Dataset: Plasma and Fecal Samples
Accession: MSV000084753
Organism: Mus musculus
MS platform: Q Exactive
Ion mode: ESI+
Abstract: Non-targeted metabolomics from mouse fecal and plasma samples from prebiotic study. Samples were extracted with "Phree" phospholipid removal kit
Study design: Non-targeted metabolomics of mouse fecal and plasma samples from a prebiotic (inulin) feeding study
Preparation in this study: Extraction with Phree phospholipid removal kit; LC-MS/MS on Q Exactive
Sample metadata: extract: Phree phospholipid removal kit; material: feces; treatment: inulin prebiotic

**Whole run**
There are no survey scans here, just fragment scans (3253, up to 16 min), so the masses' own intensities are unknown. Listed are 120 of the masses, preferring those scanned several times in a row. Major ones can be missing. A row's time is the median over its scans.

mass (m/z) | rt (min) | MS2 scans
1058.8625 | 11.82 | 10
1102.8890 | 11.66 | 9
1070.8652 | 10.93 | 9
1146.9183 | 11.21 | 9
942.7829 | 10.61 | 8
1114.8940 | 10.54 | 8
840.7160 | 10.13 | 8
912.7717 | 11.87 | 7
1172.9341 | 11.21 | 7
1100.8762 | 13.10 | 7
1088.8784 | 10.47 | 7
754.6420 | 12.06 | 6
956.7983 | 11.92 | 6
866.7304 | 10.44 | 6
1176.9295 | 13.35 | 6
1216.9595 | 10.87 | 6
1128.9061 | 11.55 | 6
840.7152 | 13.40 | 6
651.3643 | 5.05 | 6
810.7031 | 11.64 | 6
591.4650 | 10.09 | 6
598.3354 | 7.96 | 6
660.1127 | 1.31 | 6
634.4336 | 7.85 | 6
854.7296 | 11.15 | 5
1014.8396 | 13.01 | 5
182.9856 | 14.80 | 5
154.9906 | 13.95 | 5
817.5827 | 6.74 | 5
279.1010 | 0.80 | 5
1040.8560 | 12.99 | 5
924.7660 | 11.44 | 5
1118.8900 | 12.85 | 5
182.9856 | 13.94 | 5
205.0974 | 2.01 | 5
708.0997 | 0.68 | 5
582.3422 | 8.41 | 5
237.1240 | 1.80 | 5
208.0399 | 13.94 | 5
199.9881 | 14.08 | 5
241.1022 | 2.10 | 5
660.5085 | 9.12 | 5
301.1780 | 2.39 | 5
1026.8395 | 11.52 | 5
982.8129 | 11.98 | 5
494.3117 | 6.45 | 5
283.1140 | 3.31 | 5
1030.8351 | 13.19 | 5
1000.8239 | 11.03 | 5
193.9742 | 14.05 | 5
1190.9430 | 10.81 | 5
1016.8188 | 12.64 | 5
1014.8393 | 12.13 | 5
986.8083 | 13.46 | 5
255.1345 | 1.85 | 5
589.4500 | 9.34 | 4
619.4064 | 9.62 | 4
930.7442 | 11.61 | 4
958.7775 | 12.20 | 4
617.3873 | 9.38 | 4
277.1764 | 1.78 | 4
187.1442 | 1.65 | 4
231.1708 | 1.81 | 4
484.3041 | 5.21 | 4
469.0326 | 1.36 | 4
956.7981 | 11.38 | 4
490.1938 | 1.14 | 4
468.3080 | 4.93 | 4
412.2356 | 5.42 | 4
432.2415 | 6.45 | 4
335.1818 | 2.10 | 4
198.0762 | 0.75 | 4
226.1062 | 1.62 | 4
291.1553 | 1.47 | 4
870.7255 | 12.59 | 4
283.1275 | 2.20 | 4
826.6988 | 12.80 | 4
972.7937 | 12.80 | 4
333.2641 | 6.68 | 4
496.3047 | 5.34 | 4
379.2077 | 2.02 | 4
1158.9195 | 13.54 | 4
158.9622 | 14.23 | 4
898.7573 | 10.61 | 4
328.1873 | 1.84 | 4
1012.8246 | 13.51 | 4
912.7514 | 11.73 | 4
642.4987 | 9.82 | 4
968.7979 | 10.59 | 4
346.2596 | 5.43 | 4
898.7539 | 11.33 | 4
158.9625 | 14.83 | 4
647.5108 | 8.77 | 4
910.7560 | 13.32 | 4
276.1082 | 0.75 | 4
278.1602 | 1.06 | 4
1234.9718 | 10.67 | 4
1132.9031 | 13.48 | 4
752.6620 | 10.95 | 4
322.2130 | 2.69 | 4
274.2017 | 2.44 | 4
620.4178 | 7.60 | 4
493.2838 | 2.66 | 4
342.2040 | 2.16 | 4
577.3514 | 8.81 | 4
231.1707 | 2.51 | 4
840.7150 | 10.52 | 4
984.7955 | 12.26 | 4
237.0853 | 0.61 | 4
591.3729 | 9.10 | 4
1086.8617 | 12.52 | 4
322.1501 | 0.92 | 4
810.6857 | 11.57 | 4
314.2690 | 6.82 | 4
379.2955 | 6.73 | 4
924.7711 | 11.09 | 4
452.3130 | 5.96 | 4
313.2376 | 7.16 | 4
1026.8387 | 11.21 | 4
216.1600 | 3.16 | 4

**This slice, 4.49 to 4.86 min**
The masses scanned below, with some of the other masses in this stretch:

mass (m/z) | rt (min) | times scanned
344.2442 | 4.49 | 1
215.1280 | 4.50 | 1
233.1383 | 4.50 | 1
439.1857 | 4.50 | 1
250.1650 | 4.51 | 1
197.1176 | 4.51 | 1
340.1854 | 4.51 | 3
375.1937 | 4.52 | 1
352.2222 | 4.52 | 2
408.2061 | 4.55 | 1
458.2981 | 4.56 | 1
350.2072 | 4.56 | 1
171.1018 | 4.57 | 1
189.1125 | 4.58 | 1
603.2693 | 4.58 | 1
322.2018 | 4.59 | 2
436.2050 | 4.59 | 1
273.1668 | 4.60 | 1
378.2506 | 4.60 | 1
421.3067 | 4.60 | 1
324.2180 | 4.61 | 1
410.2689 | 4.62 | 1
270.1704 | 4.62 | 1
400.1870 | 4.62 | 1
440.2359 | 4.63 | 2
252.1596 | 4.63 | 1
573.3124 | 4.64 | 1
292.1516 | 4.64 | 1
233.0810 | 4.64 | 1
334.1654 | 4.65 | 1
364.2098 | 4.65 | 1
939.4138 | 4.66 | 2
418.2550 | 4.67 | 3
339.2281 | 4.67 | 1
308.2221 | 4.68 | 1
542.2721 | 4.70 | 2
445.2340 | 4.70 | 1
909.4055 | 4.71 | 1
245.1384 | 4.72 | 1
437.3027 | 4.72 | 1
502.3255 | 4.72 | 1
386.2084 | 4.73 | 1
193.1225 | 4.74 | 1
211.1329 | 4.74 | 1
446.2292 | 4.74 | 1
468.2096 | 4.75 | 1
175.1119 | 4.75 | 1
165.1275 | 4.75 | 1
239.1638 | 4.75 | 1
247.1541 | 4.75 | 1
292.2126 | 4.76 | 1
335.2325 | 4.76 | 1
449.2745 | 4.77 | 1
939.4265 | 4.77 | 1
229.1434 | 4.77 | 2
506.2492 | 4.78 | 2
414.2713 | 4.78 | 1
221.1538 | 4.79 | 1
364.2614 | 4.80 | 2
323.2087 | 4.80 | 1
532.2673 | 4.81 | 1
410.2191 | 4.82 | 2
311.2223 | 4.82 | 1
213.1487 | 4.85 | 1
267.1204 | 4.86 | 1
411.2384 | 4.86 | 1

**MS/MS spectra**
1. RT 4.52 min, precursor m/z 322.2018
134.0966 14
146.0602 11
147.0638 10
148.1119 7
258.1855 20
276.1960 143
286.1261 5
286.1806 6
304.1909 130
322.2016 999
Composition C18H28NO4+; not identified further.
Peaks: m/z 134.0966 C9H12N+ (loss of C9H16O4); m/z 146.0602 C9H8NO+ (loss of C9H20O3); m/z 148.1119 C10H14N+ (loss of C8H14O4); m/z 258.1855 C17H24NO+ (loss of CH2O2 + H2O); m/z 276.1960 C17H26NO2+ (loss of CH2O2); m/z 286.1806 C18H24NO2+ (loss of 2 H2O); m/z 304.1909 C18H26NO3+ (loss of H2O); m/z 322.2016 precursor

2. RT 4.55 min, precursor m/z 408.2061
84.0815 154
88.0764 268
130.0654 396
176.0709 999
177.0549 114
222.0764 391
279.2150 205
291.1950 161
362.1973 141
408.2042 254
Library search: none. No formula scored well. By mass alone: 130.0654 C9H8N+, 88.0764 C4H10NO+, 84.0815 C5H10N+.

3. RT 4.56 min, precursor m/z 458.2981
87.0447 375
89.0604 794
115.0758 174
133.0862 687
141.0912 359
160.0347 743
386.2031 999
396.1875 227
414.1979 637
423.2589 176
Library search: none. No formula scored well. By mass alone: 133.0862 C6H13O3+, 115.0758 C6H11O2+, 89.0604 C4H9O2+, 87.0447 C4H7O2+.

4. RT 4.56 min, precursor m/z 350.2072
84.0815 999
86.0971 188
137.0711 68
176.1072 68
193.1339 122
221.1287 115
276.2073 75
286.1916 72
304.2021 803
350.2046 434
Best ion formula, uncertain: C18H28N3O4+.
Peaks: m/z 84.0815 C5H10N+; m/z 86.0971 C5H12N+; m/z 137.0711 C7H9N2O+; m/z 176.1072 C11H14NO+ (loss of C7H14N2O3); m/z 193.1339 C11H17N2O+ (loss of C7H11NO3); m/z 221.1287 C12H17N2O2+ (loss of C6H11NO2); m/z 276.2073 C16H26N3O+ (loss of C2H2O3); m/z 286.1916 C17H24N3O+ (loss of CH2O2 + H2O); m/z 304.2021 C17H26N3O2+ (loss of CH2O2); m/z 350.2046 precursor

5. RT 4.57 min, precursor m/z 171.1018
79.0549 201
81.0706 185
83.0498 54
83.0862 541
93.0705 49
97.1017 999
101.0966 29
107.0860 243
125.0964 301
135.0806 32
Composition C9H15O3+; not identified further.
Peaks: m/z 79.0549 C6H7+ (loss of C3H8O3); m/z 81.0706 C6H9+ (loss of C3H6O3); m/z 83.0498 C5H7O+ (loss of C4H8O2); m/z 83.0862 C6H11+ (loss of C3H4O3); m/z 93.0705 C7H9+ (loss of C2H6O3); m/z 97.1017 C7H13+ (loss of C2H2O3); m/z 107.0860 C8H11+ (loss of CH2O2 + H2O); m/z 125.0964 C8H13O+ (loss of CH2O2)

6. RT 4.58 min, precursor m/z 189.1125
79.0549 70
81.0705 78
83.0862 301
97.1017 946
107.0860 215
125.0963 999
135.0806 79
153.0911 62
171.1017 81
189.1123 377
[M+H]+ of Azelaic acid (C9H16O4); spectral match. O=C(O)CCCCCCCC(=O)O In shorthand, FA 9:1;O2. Isomers are not excluded.
Peaks: m/z 79.0549 C6H7+; m/z 81.0705 C6H9+ (loss of C3H8O4); m/z 83.0862 C6H11+ (loss of C3H6O4); m/z 97.1017 C7H13+ (loss of C2H4O4); m/z 107.0860 C8H11+; m/z 125.0963 C8H13O+ (loss of CH2O2 + H2O); m/z 135.0806 C9H11O+ (loss of 3 H2O); m/z 153.0911 C9H13O2+ (loss of 2 H2O); m/z 171.1017 C9H15O3+ (loss of H2O); m/z 189.1123 precursor

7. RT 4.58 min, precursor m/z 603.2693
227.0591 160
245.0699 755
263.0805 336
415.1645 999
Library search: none. Candidate ion formulas, none certain: C34H39N2O8+ 0.08.

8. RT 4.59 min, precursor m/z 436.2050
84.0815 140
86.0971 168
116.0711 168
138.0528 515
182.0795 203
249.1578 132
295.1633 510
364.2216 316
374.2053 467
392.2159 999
Best ion formula, uncertain: C19H31N3NaO7+. Another ion of the same compound would help confirm this.
Peaks: m/z 84.0815 C5H10N+; m/z 86.0971 C5H12N+; m/z 116.0711 C5H10NO2+; m/z 138.0528 C5H9NNaO2+; m/z 182.0795 C7H13NNaO3+; m/z 249.1578 C12H22N2NaO2+ (loss of C7H9NO5); m/z 295.1633 C13H24N2NaO4+ (loss of C6H7NO3); m/z 364.2216 C17H31N3NaO4+ (loss of C2O3); m/z 374.2053 C18H29N3NaO4+ (loss of CH2O3); m/z 392.2159 C18H31N3NaO5+ (loss of CO2)

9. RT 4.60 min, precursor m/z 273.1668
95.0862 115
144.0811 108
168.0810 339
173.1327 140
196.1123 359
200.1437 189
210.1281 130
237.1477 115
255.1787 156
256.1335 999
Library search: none. No formula scored well. By mass alone: 173.1327 C13H17+, 95.0862 C7H11+.

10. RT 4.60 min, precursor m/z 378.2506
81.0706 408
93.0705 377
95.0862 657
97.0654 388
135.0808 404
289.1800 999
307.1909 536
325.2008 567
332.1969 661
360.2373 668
Best ion formula, uncertain: C18H36NO7+. Another ion of the same compound would help confirm this.
Peaks: m/z 81.0706 C6H9+; m/z 93.0705 C7H9+; m/z 95.0862 C7H11+; m/z 97.0654 C6H9O+; m/z 135.0808 C9H11O+; m/z 289.1800 C18H25O3+; m/z 307.1909 C18H27O4+; m/z 325.2008 C18H29O5+ (loss of 2 H2O + NH3); m/z 360.2373 C18H34NO6+ (loss of H2O)

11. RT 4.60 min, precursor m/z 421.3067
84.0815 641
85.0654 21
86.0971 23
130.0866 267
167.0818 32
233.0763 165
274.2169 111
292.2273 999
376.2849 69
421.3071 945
Best ion formula, uncertain: C24H41N2O4+. This scan alone may not settle the call.
Peaks: m/z 84.0815 C5H10N+; m/z 130.0866 C6H12NO2+; m/z 274.2169 C18H28NO+ (loss of C6H13NO3); m/z 292.2273 C18H30NO2+ (loss of C6H11NO2); m/z 376.2849 C23H38NO3+ (loss of CH3NO); m/z 421.3071 precursor

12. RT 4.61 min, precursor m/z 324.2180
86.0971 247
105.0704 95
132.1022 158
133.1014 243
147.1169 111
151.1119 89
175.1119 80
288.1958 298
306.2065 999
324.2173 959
[M+H]+ of C18H29NO4; probably JA-L-Ile, CCC=CCC1C(=O)CCC1CC(=O)NC(C(=O)O)C(C)CC or a near isomer.
Structure candidates for C18H29NO4 [M+H]+, most likely first: JA-L-Ile, CCC=CCC1C(=O)CCC1CC(=O)NC(C(=O)O)C(C)CC: 14%; CCC=CCC1C(=O)CCC1CC(=O)NC(CC(C)C)C(=O)O: 14%; other: 72%
Peaks: m/z 86.0971 C5H12N+; m/z 105.0704 C8H9+; m/z 132.1022 C6H14NO2+ (loss of C12H16O2); m/z 133.1014 C10H13+ (loss of C8H17NO4); m/z 147.1169 C11H15+ (loss of C7H15NO4); m/z 151.1119 C10H15O+ (loss of C8H15NO3); m/z 175.1119 C12H15O+ (loss of C6H15NO3); m/z 288.1958 C18H26NO2+ (loss of 2 H2O); m/z 306.2065 C18H28NO3+ (loss of H2O); m/z 324.2173 precursor

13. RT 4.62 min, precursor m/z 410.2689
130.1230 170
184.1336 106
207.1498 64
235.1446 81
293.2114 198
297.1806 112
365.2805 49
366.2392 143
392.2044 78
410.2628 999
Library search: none. No formula scored well. By mass alone: 130.1230 C7H16NO+.

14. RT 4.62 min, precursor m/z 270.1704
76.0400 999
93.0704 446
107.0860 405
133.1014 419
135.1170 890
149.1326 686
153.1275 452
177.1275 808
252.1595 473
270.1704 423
Likely formula C14H23NO4 ([M+H]+, ion C14H24NO4+).
Structure candidates for C14H23NO4 [M+H]+, most likely first: CCCCCC1C(=O)CCC1CC(=O)NCC(=O)O (in silico): 12%; other: 88%
Peaks: m/z 76.0400 C2H6NO2+ (loss of C12H18O2); m/z 93.0704 C7H9+ (loss of C7H15NO4); m/z 107.0860 C8H11+ (loss of C6H13NO4); m/z 133.1014 C10H13+ (loss of C4H11NO4); m/z 135.1170 C10H15+ (loss of C4H9NO4); m/z 149.1326 C11H17+ (loss of C3H7NO4); m/z 153.1275 C10H17O+ (loss of C4H7NO3); m/z 177.1275 C12H17O+ (loss of C2H7NO3); m/z 252.1595 C14H22NO3+ (loss of H2O); m/z 270.1704 precursor

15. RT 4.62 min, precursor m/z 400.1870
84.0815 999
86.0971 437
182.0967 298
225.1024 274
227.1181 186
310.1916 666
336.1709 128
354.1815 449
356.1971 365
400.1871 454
Best ion formula, uncertain: C21H26N3O5+.
Peaks: m/z 84.0815 C5H10N+; m/z 86.0971 C5H12N+; m/z 182.0967 C13H12N+; m/z 225.1024 C14H13N2O+ (loss of C7H13NO4); m/z 227.1181 C14H15N2O+ (loss of C7H11NO4); m/z 310.1916 C19H24N3O+ (loss of C2H2O4); m/z 336.1709 C20H22N3O2+ (loss of CH2O2 + H2O); m/z 354.1815 C20H24N3O3+ (loss of CH2O2); m/z 356.1971 C20H26N3O3+ (loss of CO2); m/z 400.1871 precursor

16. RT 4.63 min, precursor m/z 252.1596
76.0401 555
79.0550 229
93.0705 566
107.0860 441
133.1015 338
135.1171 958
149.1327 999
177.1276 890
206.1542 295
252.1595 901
Appears at about the same time as scan 14, and the two masses fit one molecule, C14H23NO4, as [M+H]+ there and [M+H-H2O]+ here. So this ion is probably C14H22NO3+.
Peaks: m/z 76.0401 C2H6NO2+ (loss of C12H16O); m/z 79.0550 C6H7+ (loss of C8H15NO3); m/z 93.0705 C7H9+ (loss of C7H13NO3); m/z 107.0860 C8H11+ (loss of C6H11NO3); m/z 133.1015 C10H13+ (loss of C4H9NO3); m/z 135.1171 C10H15+ (loss of C4H7NO3); m/z 149.1327 C11H17+ (loss of C3H5NO3); m/z 177.1276 C12H17O+ (loss of C2H5NO2); m/z 206.1542 C13H20NO+ (loss of CH2O2); m/z 252.1595 precursor

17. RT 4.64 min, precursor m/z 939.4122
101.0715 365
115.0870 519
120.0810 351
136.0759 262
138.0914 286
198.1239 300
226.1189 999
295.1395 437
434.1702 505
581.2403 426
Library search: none. No formula scored well. By mass alone: 136.0759 C8H10NO+, 120.0810 C8H10N+, 115.0870 C5H11N2O+, 101.0715 C4H9N2O+.

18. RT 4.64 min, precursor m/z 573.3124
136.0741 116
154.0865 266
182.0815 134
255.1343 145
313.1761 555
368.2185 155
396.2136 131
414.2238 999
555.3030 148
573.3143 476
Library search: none. Candidate ion formulas, none certain: C26H45N4O10+ 0.33. Mass differences fit H2O to 555.3030. By mass alone: 154.0865 C8H12NO2+.

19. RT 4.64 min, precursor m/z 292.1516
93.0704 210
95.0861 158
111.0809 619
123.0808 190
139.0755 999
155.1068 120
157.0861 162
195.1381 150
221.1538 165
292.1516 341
Elutes with scan 14, and together they fit one molecule, C14H23NO4, as [M+H]+ there and [M+Na]+ here. The ion is then C14H23NNaO4+.
Peaks: m/z 93.0704 C7H9+ (loss of C7H14NNaO4); m/z 95.0861 C7H11+ (loss of C7H12NNaO4); m/z 111.0809 C7H11O+ (loss of C7H12NNaO3); m/z 123.0808 C8H11O+ (loss of C6H12NNaO3); m/z 139.0755 C8H11O2+ (loss of C6H12NNaO2); m/z 155.1068 C9H15O2+ (loss of C5H8NNaO2); m/z 157.0861 C8H13O3+ (loss of C6H10NNaO); m/z 195.1381 C12H19O2+ (loss of C2H4NNaO2); m/z 221.1538 C14H21O2+ (loss of H2NNaO2); m/z 292.1516 precursor

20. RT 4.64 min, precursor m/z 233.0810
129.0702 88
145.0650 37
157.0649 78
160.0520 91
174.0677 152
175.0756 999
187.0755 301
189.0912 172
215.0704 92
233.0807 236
Likely formula C13H12O4 ([M+H]+, ion C13H13O4+).
Peaks: m/z 129.0702 C10H9+ (loss of C3H4O4); m/z 157.0649 C11H9O+ (loss of C2H4O3); m/z 174.0677 C11H10O2+•; m/z 175.0756 C11H11O2+ (loss of C2H2O2); m/z 187.0755 C12H11O2+ (loss of CH2O2); m/z 189.0912 C12H13O2+ (loss of CO2); m/z 215.0704 C13H11O3+ (loss of H2O); m/z 233.0807 precursor

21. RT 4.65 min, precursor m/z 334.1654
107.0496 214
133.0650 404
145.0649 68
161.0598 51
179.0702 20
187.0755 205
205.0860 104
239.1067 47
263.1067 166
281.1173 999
Composition C18H24NO5+; not identified further.
Peaks: m/z 107.0496 C7H7O+; m/z 133.0650 C9H9O+; m/z 145.0649 C10H9O+ (loss of C8H15NO4); m/z 161.0598 C10H9O2+ (loss of C8H15NO3); m/z 187.0755 C12H11O2+ (loss of C6H13NO3); m/z 205.0860 C12H13O3+ (loss of C6H11NO2); m/z 239.1067 C16H15O2+; m/z 263.1067 C18H15O2+; m/z 281.1173 C18H17O3+ (loss of 2 H2O + NH3)

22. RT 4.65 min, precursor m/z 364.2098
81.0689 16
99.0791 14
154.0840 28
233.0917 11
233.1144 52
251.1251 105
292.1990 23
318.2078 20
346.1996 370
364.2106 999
Likely formula C18H31NO5 ([M+Na]+, ion C18H31NNaO5+). This scan alone may not settle the call.
Peaks: m/z 154.0840 C6H13NNaO2+; m/z 233.1144 C12H18NaO3+ (loss of C6H13NO2); m/z 251.1251 C12H20NaO4+ (loss of C6H11NO); m/z 346.1996 C18H29NNaO4+ (loss of H2O); m/z 364.2106 precursor

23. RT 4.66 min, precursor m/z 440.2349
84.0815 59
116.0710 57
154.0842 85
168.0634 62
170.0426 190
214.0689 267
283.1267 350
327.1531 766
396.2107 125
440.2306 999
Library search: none. No formula scored well. By mass alone: 116.0710 C5H10NO2+, 84.0815 C5H10N+.

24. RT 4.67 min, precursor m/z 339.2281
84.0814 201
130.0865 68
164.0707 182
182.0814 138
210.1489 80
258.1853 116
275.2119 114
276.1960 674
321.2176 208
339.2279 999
Composition C18H31N2O4+; not identified further.
Peaks: m/z 84.0814 C5H10N+; m/z 130.0865 C6H12NO2+; m/z 164.0707 C9H10NO2+ (loss of C9H21NO2); m/z 182.0814 C9H12NO3+ (loss of C9H19NO); m/z 210.1489 C12H20NO2+ (loss of C6H11NO2); m/z 258.1853 C17H24NO+; m/z 275.2119 C17H27N2O+ (loss of CH2O2 + H2O); m/z 276.1960 C17H26NO2+ (loss of CH5NO2); m/z 321.2176 C18H29N2O3+ (loss of H2O); m/z 339.2279 precursor

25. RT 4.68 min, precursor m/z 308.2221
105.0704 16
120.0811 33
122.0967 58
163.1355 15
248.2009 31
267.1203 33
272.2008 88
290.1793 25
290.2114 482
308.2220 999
Composition C18H30NO3+; not identified further.
Peaks: m/z 120.0811 C8H10N+ (loss of C10H20O3); m/z 122.0967 C8H12N+ (loss of C10H18O3); m/z 248.2009 C16H26NO+ (loss of C2H4O2); m/z 272.2008 C18H26NO+ (loss of 2 H2O); m/z 290.2114 C18H28NO2+ (loss of H2O); m/z 308.2220 precursor

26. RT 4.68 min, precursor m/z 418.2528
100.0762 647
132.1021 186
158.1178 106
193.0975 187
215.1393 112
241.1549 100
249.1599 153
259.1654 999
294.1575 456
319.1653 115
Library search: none. No formula scored well. By mass alone: 158.1178 C8H16NO2+, 132.1021 C6H14NO2+, 100.0762 C5H10NO+.

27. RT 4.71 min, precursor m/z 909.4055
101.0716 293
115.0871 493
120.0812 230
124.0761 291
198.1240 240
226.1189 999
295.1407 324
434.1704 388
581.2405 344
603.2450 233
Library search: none. No formula scored well. By mass alone: 124.0761 C7H10NO+, 120.0812 C8H10N+, 115.0871 C5H11N2O+, 101.0716 C4H9N2O+.

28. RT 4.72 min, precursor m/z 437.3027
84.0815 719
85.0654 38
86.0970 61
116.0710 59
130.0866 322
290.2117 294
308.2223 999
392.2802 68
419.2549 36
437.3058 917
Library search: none. Candidate ion formulas, none certain: C24H41N2O5+ 0.34. By mass alone: 130.0866 C6H12NO2+, 116.0710 C5H10NO2+, 86.0970 C5H12N+, 84.0815 C5H10N+.

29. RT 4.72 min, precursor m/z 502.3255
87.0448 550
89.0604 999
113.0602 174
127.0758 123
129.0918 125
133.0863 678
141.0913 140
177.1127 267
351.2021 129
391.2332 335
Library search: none. No formula scored well. By mass alone: 141.0913 C8H13O2+, 133.0863 C6H13O3+, 129.0918 C7H13O2+, 127.0758 C7H11O2+, 113.0602 C6H9O2+, 89.0604 C4H9O2+, 87.0448 C4H7O2+.

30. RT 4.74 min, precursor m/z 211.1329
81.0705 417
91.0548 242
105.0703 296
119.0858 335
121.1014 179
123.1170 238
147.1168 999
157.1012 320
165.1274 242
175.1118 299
Level 3: related to FA 12:2;O2, with -H2O (-18.0106 Da). Ion formula C12H19O3+. The formula is firmer than the structure.
Peaks: m/z 81.0705 C6H9+ (loss of C6H10O3); m/z 91.0548 C7H7+ (loss of C5H12O3); m/z 105.0703 C8H9+ (loss of C4H10O3); m/z 119.0858 C9H11+ (loss of C3H8O3); m/z 123.1170 C9H15+ (loss of C3H4O3); m/z 147.1168 C11H15+ (loss of CH2O2 + H2O); m/z 157.1012 C12H13+ (loss of 3 H2O); m/z 165.1274 C11H17O+ (loss of CH2O2); m/z 175.1118 C12H15O+ (loss of 2 H2O)

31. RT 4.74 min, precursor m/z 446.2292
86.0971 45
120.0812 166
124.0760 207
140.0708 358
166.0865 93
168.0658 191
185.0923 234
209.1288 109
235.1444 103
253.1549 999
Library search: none. Candidate ion formulas, none certain: C23H32N3O6+ 0.68. The first would be C23H31N3O6 as [M+H]+. Under C23H32N3O6+: fragments: 253.1549 C13H21N2O3+, 235.1444 C13H19N2O2+, 209.1288 C11H17N2O2+, 185.0923 C8H13N2O3+, 168.0658 C8H10NO3+, 166.0865 C9H12NO2+, 140.0708 C7H10NO2+, 124.0760 C7H10NO+, 120.0812 C8H10N+, 86.0971 C5H12N+.

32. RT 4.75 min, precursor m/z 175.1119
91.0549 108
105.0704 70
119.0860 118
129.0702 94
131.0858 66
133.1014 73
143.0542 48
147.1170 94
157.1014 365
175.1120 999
Composition C12H15O+; not identified further. May be an in-source fragment.
Peaks: m/z 91.0549 C7H7+ (loss of C5H8O); m/z 105.0704 C8H9+ (loss of C4H6O); m/z 119.0860 C9H11+ (loss of C3H4O); m/z 129.0702 C10H9+ (loss of C2H6O); m/z 131.0858 C10H11+ (loss of C2H4O); m/z 133.1014 C10H13+ (loss of C2H2O); m/z 147.1170 C11H15+ (loss of CO); m/z 157.1014 C12H13+ (loss of H2O); m/z 175.1120 precursor

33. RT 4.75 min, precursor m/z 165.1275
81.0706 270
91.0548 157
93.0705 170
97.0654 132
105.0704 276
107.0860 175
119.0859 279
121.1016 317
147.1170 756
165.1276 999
Composition C11H17O+; not identified further.
Peaks: m/z 81.0706 C6H9+ (loss of C5H8O); m/z 91.0548 C7H7+ (loss of C4H10O); m/z 93.0705 C7H9+ (loss of C4H8O); m/z 97.0654 C6H9O+ (loss of C5H8); m/z 105.0704 C8H9+ (loss of C3H8O); m/z 107.0860 C8H11+ (loss of C3H6O); m/z 119.0859 C9H11+ (loss of C2H6O); m/z 147.1170 C11H15+ (loss of H2O); m/z 165.1276 precursor

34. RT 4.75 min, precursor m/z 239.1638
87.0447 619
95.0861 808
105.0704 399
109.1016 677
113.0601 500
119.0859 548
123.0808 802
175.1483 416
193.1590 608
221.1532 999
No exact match. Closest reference: 5-hydroxyculmorin, CC1(C)C(O)CCC2(C)C3C(O)CC2(C)C(O)C31 ([M+H-H2O]+ 237.1849), shifted by +1.9793 (+O -CH2). That gives C14H23O3+. The scaffold is a hypothesis.
Peaks: m/z 87.0447 C4H7O2+ (loss of C10H16O); m/z 95.0861 C7H11+ (loss of C7H12O3); m/z 105.0704 C8H9+ (loss of C6H14O3); m/z 109.1016 C8H13+ (loss of C6H10O3); m/z 113.0601 C6H9O2+ (loss of C8H14O); m/z 119.0859 C9H11+ (loss of C5H12O3); m/z 123.0808 C8H11O+ (loss of C6H12O2); m/z 175.1483 C13H19+ (loss of CH2O2 + H2O); m/z 193.1590 C13H21O+ (loss of CH2O2); m/z 221.1532 C14H21O2+ (loss of H2O)

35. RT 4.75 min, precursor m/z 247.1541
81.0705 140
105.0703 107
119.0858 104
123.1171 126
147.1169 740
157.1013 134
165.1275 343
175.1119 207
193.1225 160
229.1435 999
Likely formula C12H22O5 ([M+H]+, ion C12H23O5+).
Structure candidates for C12H22O5 [M+H]+, most likely first: 3-hydroxydodecanedioic acid, O=C(O)CCCCCCCCC(O)CC(=O)O: 43%; 6-hydroxydodecanedioic acid, O=C(O)CCCCCC(O)CCCCC(=O)O: 8%; 5-hydroxydodecanedioic acid, O=C(O)CCCCCCC(O)CCCC(=O)O: 5%; other: 44%
Peaks: m/z 81.0705 C6H9+ (loss of C6H14O5); m/z 105.0703 C8H9+; m/z 119.0858 C9H11+; m/z 123.1171 C9H15+ (loss of C3H8O5); m/z 147.1169 C11H15+; m/z 157.1013 C12H13+; m/z 165.1275 C11H17O+; m/z 175.1119 C12H15O+; m/z 193.1225 C12H17O2+ (loss of 3 H2O); m/z 229.1435 C12H21O4+ (loss of H2O)

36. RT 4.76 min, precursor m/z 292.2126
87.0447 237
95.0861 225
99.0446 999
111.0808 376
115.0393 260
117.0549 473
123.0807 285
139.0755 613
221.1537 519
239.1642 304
A weak lead: FA 14:1;O3, C14H26O5, [M+NH4]+.
Peaks: m/z 87.0447 C4H7O2+; m/z 95.0861 C7H11+; m/z 99.0446 C5H7O2+; m/z 111.0808 C7H11O+; m/z 115.0393 C5H7O3+; m/z 117.0549 C5H9O3+ (loss of C9H21NO2); m/z 123.0807 C8H11O+; m/z 139.0755 C8H11O2+; m/z 221.1537 C14H21O2+; m/z 239.1642 C14H23O3+ (loss of 2 H2O + NH3)

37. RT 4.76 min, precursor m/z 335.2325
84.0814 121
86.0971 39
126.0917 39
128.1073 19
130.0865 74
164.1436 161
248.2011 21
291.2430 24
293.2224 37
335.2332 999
Likely formula C19H30N2O3 ([M+H]+, ion C19H31N2O3+).
Peaks: m/z 84.0814 C5H10N+; m/z 86.0971 C5H12N+; m/z 126.0917 C7H12NO+; m/z 128.1073 C7H14NO+; m/z 130.0865 C6H12NO2+; m/z 164.1436 C11H18N+ (loss of C8H13NO3); m/z 248.2011 C16H26NO+ (loss of C3H5NO2); m/z 291.2430 C18H31N2O+ (loss of CO2); m/z 293.2224 C17H29N2O2+ (loss of C2H2O); m/z 335.2332 precursor

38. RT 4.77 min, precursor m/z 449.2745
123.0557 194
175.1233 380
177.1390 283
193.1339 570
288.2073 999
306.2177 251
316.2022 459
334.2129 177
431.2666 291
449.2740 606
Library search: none. Candidate ion formulas, none certain: C23H37N4O5+ 0.19. By mass alone: 123.0557 C6H7N2O+.

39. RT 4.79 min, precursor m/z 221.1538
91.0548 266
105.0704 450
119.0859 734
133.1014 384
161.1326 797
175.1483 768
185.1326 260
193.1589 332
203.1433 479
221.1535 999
Composition C14H21O2+; not identified further.
Peaks: m/z 91.0548 C7H7+ (loss of C7H14O2); m/z 105.0704 C8H9+ (loss of C6H12O2); m/z 119.0859 C9H11+ (loss of C5H10O2); m/z 133.1014 C10H13+ (loss of C4H8O2); m/z 161.1326 C12H17+ (loss of C2H4O2); m/z 175.1483 C13H19+ (loss of CH2O2); m/z 185.1326 C14H17+ (loss of 2 H2O); m/z 193.1589 C13H21O+ (loss of CO); m/z 203.1433 C14H19O+ (loss of H2O); m/z 221.1535 precursor

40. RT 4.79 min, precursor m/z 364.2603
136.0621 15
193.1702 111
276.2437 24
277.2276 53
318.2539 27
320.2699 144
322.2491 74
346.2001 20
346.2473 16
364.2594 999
Best ion formula, uncertain: C18H36NO6+. The selected precursor is its M+2 isotope peak.

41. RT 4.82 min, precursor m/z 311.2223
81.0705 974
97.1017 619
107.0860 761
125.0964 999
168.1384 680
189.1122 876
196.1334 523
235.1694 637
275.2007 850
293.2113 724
Composition C18H31O4+; not identified further.
Peaks: m/z 81.0705 C6H9+; m/z 97.1017 C7H13+; m/z 107.0860 C8H11+; m/z 125.0964 C8H13O+ (loss of C10H18O3); m/z 189.1122 C9H17O4+ (loss of C9H14); m/z 235.1694 C15H23O2+ (loss of C3H8O2); m/z 275.2007 C18H27O2+ (loss of 2 H2O); m/z 293.2113 C18H29O3+ (loss of H2O)

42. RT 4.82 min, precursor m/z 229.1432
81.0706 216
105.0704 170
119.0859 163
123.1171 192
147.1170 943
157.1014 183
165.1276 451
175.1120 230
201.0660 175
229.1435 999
Elutes with scan 35, and the two masses fit one molecule, C12H22O5, as [M+H]+ there and [M+H-H2O]+ here. Going by this scan only: [M+H]+ of C12H20O4. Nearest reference: FA 12:2;O2; the fit is partial.
Peaks: m/z 81.0706 C6H9+ (loss of C6H12O4); m/z 105.0704 C8H9+; m/z 119.0859 C9H11+; m/z 123.1171 C9H15+ (loss of C3H6O4); m/z 147.1170 C11H15+; m/z 157.1014 C12H13+; m/z 165.1276 C11H17O+ (loss of CH2O2 + H2O); m/z 175.1120 C12H15O+ (loss of 3 H2O); m/z 229.1435 precursor

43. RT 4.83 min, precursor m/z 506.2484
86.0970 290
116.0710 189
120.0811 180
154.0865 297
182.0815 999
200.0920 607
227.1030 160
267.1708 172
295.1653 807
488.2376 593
Likely formula C25H35N3O8 ([M+H]+, ion C25H36N3O8+).
Peaks: m/z 86.0970 C5H12N+; m/z 116.0710 C5H10NO2+; m/z 120.0811 C8H10N+; m/z 154.0865 C8H12NO2+; m/z 182.0815 C9H12NO3+; m/z 200.0920 C9H14NO4+; m/z 227.1030 C10H15N2O4+; m/z 267.1708 C14H23N2O3+; m/z 295.1653 C15H23N2O4+

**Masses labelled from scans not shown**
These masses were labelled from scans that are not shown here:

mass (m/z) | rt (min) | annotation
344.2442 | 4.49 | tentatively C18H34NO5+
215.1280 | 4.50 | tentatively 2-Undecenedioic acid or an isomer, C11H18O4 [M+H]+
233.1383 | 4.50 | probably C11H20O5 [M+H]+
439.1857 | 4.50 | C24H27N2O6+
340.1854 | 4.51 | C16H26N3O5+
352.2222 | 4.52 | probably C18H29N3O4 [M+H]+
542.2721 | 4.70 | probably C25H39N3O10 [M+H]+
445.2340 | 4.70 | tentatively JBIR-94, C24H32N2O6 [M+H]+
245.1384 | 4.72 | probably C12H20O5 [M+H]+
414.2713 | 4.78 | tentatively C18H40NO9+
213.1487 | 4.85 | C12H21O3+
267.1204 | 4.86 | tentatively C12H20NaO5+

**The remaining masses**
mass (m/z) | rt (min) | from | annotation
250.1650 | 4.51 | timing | probably [M+NH4]+ of the molecule that gives 233.1383 (C11H20O5)
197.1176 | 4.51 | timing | probably [M+H-H2O]+ of the molecule that gives 215.1280 (tentatively 2-Undecenedioic acid or an isomer)
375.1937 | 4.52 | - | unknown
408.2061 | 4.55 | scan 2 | unknown
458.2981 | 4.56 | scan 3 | unknown
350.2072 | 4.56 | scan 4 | tentatively C18H28N3O4+
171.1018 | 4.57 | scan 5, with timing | probably [M+H-H2O]+ of the molecule that gives 189.1125 (putatively Azelaic acid)
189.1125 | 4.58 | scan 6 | putatively Azelaic acid, C9H16O4 [M+H]+
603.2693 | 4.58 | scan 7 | unknown
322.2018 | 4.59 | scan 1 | C18H28NO4+
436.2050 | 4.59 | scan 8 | tentatively C19H31N3NaO7+
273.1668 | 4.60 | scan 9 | unknown
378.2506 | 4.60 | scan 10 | tentatively C18H36NO7+
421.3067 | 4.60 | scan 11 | tentatively C24H41N2O4+
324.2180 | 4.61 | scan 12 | likely JA-L-Ile or an isomer, C18H29NO4 [M+H]+
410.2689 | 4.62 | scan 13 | unknown
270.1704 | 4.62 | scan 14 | probably C14H23NO4 [M+H]+
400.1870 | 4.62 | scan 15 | tentatively C21H26N3O5+
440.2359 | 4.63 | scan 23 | unknown
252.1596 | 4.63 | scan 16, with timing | probably [M+H-H2O]+ of the molecule that gives 270.1704 (C14H23NO4)
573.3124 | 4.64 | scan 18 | unknown
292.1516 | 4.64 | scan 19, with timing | probably [M+Na]+ of the molecule that gives 270.1704 (C14H23NO4)
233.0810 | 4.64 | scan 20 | probably C13H12O4 [M+H]+
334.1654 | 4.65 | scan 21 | C18H24NO5+
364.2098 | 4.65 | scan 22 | probably C18H31NO5 [M+Na]+
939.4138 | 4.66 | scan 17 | unknown
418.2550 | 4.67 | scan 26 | unknown
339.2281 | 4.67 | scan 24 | C18H31N2O4+
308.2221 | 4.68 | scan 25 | C18H30NO3+
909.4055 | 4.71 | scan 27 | unknown
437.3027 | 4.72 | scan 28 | unknown
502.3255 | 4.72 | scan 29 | unknown
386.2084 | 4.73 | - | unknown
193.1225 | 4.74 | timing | probably [M+H-2H2O]+ of the molecule that gives 229.1434 (tentatively FA 12:2;O2 or an isomer)
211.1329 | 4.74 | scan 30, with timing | probably [M+H-H2O]+ of the molecule that gives 229.1434 (tentatively FA 12:2;O2 or an isomer)
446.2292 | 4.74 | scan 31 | unknown
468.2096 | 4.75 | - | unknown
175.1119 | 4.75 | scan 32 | C12H15O+
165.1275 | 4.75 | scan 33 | C11H17O+
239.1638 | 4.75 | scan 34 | C14H23O3+
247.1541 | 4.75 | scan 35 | probably C12H22O5 [M+H]+
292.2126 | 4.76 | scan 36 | tentatively FA 14:1;O3, C14H26O5 [M+NH4]+
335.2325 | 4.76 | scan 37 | probably C19H30N2O3 [M+H]+
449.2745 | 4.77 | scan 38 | unknown
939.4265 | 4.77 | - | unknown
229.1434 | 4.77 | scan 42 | tentatively FA 12:2;O2 or an isomer, C12H20O4 [M+H]+
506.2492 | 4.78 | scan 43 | probably C25H35N3O8 [M+H]+
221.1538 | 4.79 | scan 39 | C14H21O2+
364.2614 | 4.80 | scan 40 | perhaps an isotope peak of C18H36NO6+
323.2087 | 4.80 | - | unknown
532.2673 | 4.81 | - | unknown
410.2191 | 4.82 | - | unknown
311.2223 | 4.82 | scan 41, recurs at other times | C18H31O4+ (perhaps background, or a peak's tail)
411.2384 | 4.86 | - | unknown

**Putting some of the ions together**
- At 4.50 min, 2 masses probably come from one molecule, tentatively 2-Undecenedioic acid or an isomer (C11H18O4): 215.1280 [M+H]+ and 197.1176 [M+H-H2O]+.
- At 4.50 min, 2 masses probably come from one molecule, C11H20O5: 233.1383 [M+H]+ and 250.1650 [M+NH4]+.
- At 4.58 min, 2 masses probably come from one molecule, putatively Azelaic acid (C9H16O4): 189.1125 [M+H]+ and 171.1018 [M+H-H2O]+.
- At 4.62 min, 3 masses probably come from one molecule, C14H23NO4: 270.1704 [M+H]+, 292.1516 [M+Na]+ and 252.1596 [M+H-H2O]+.
- At 4.77 min, 3 masses probably come from one molecule, tentatively FA 12:2;O2 or an isomer (C12H20O4): 229.1434 [M+H]+, 211.1329 [M+H-H2O]+ and 193.1225 [M+H-2H2O]+.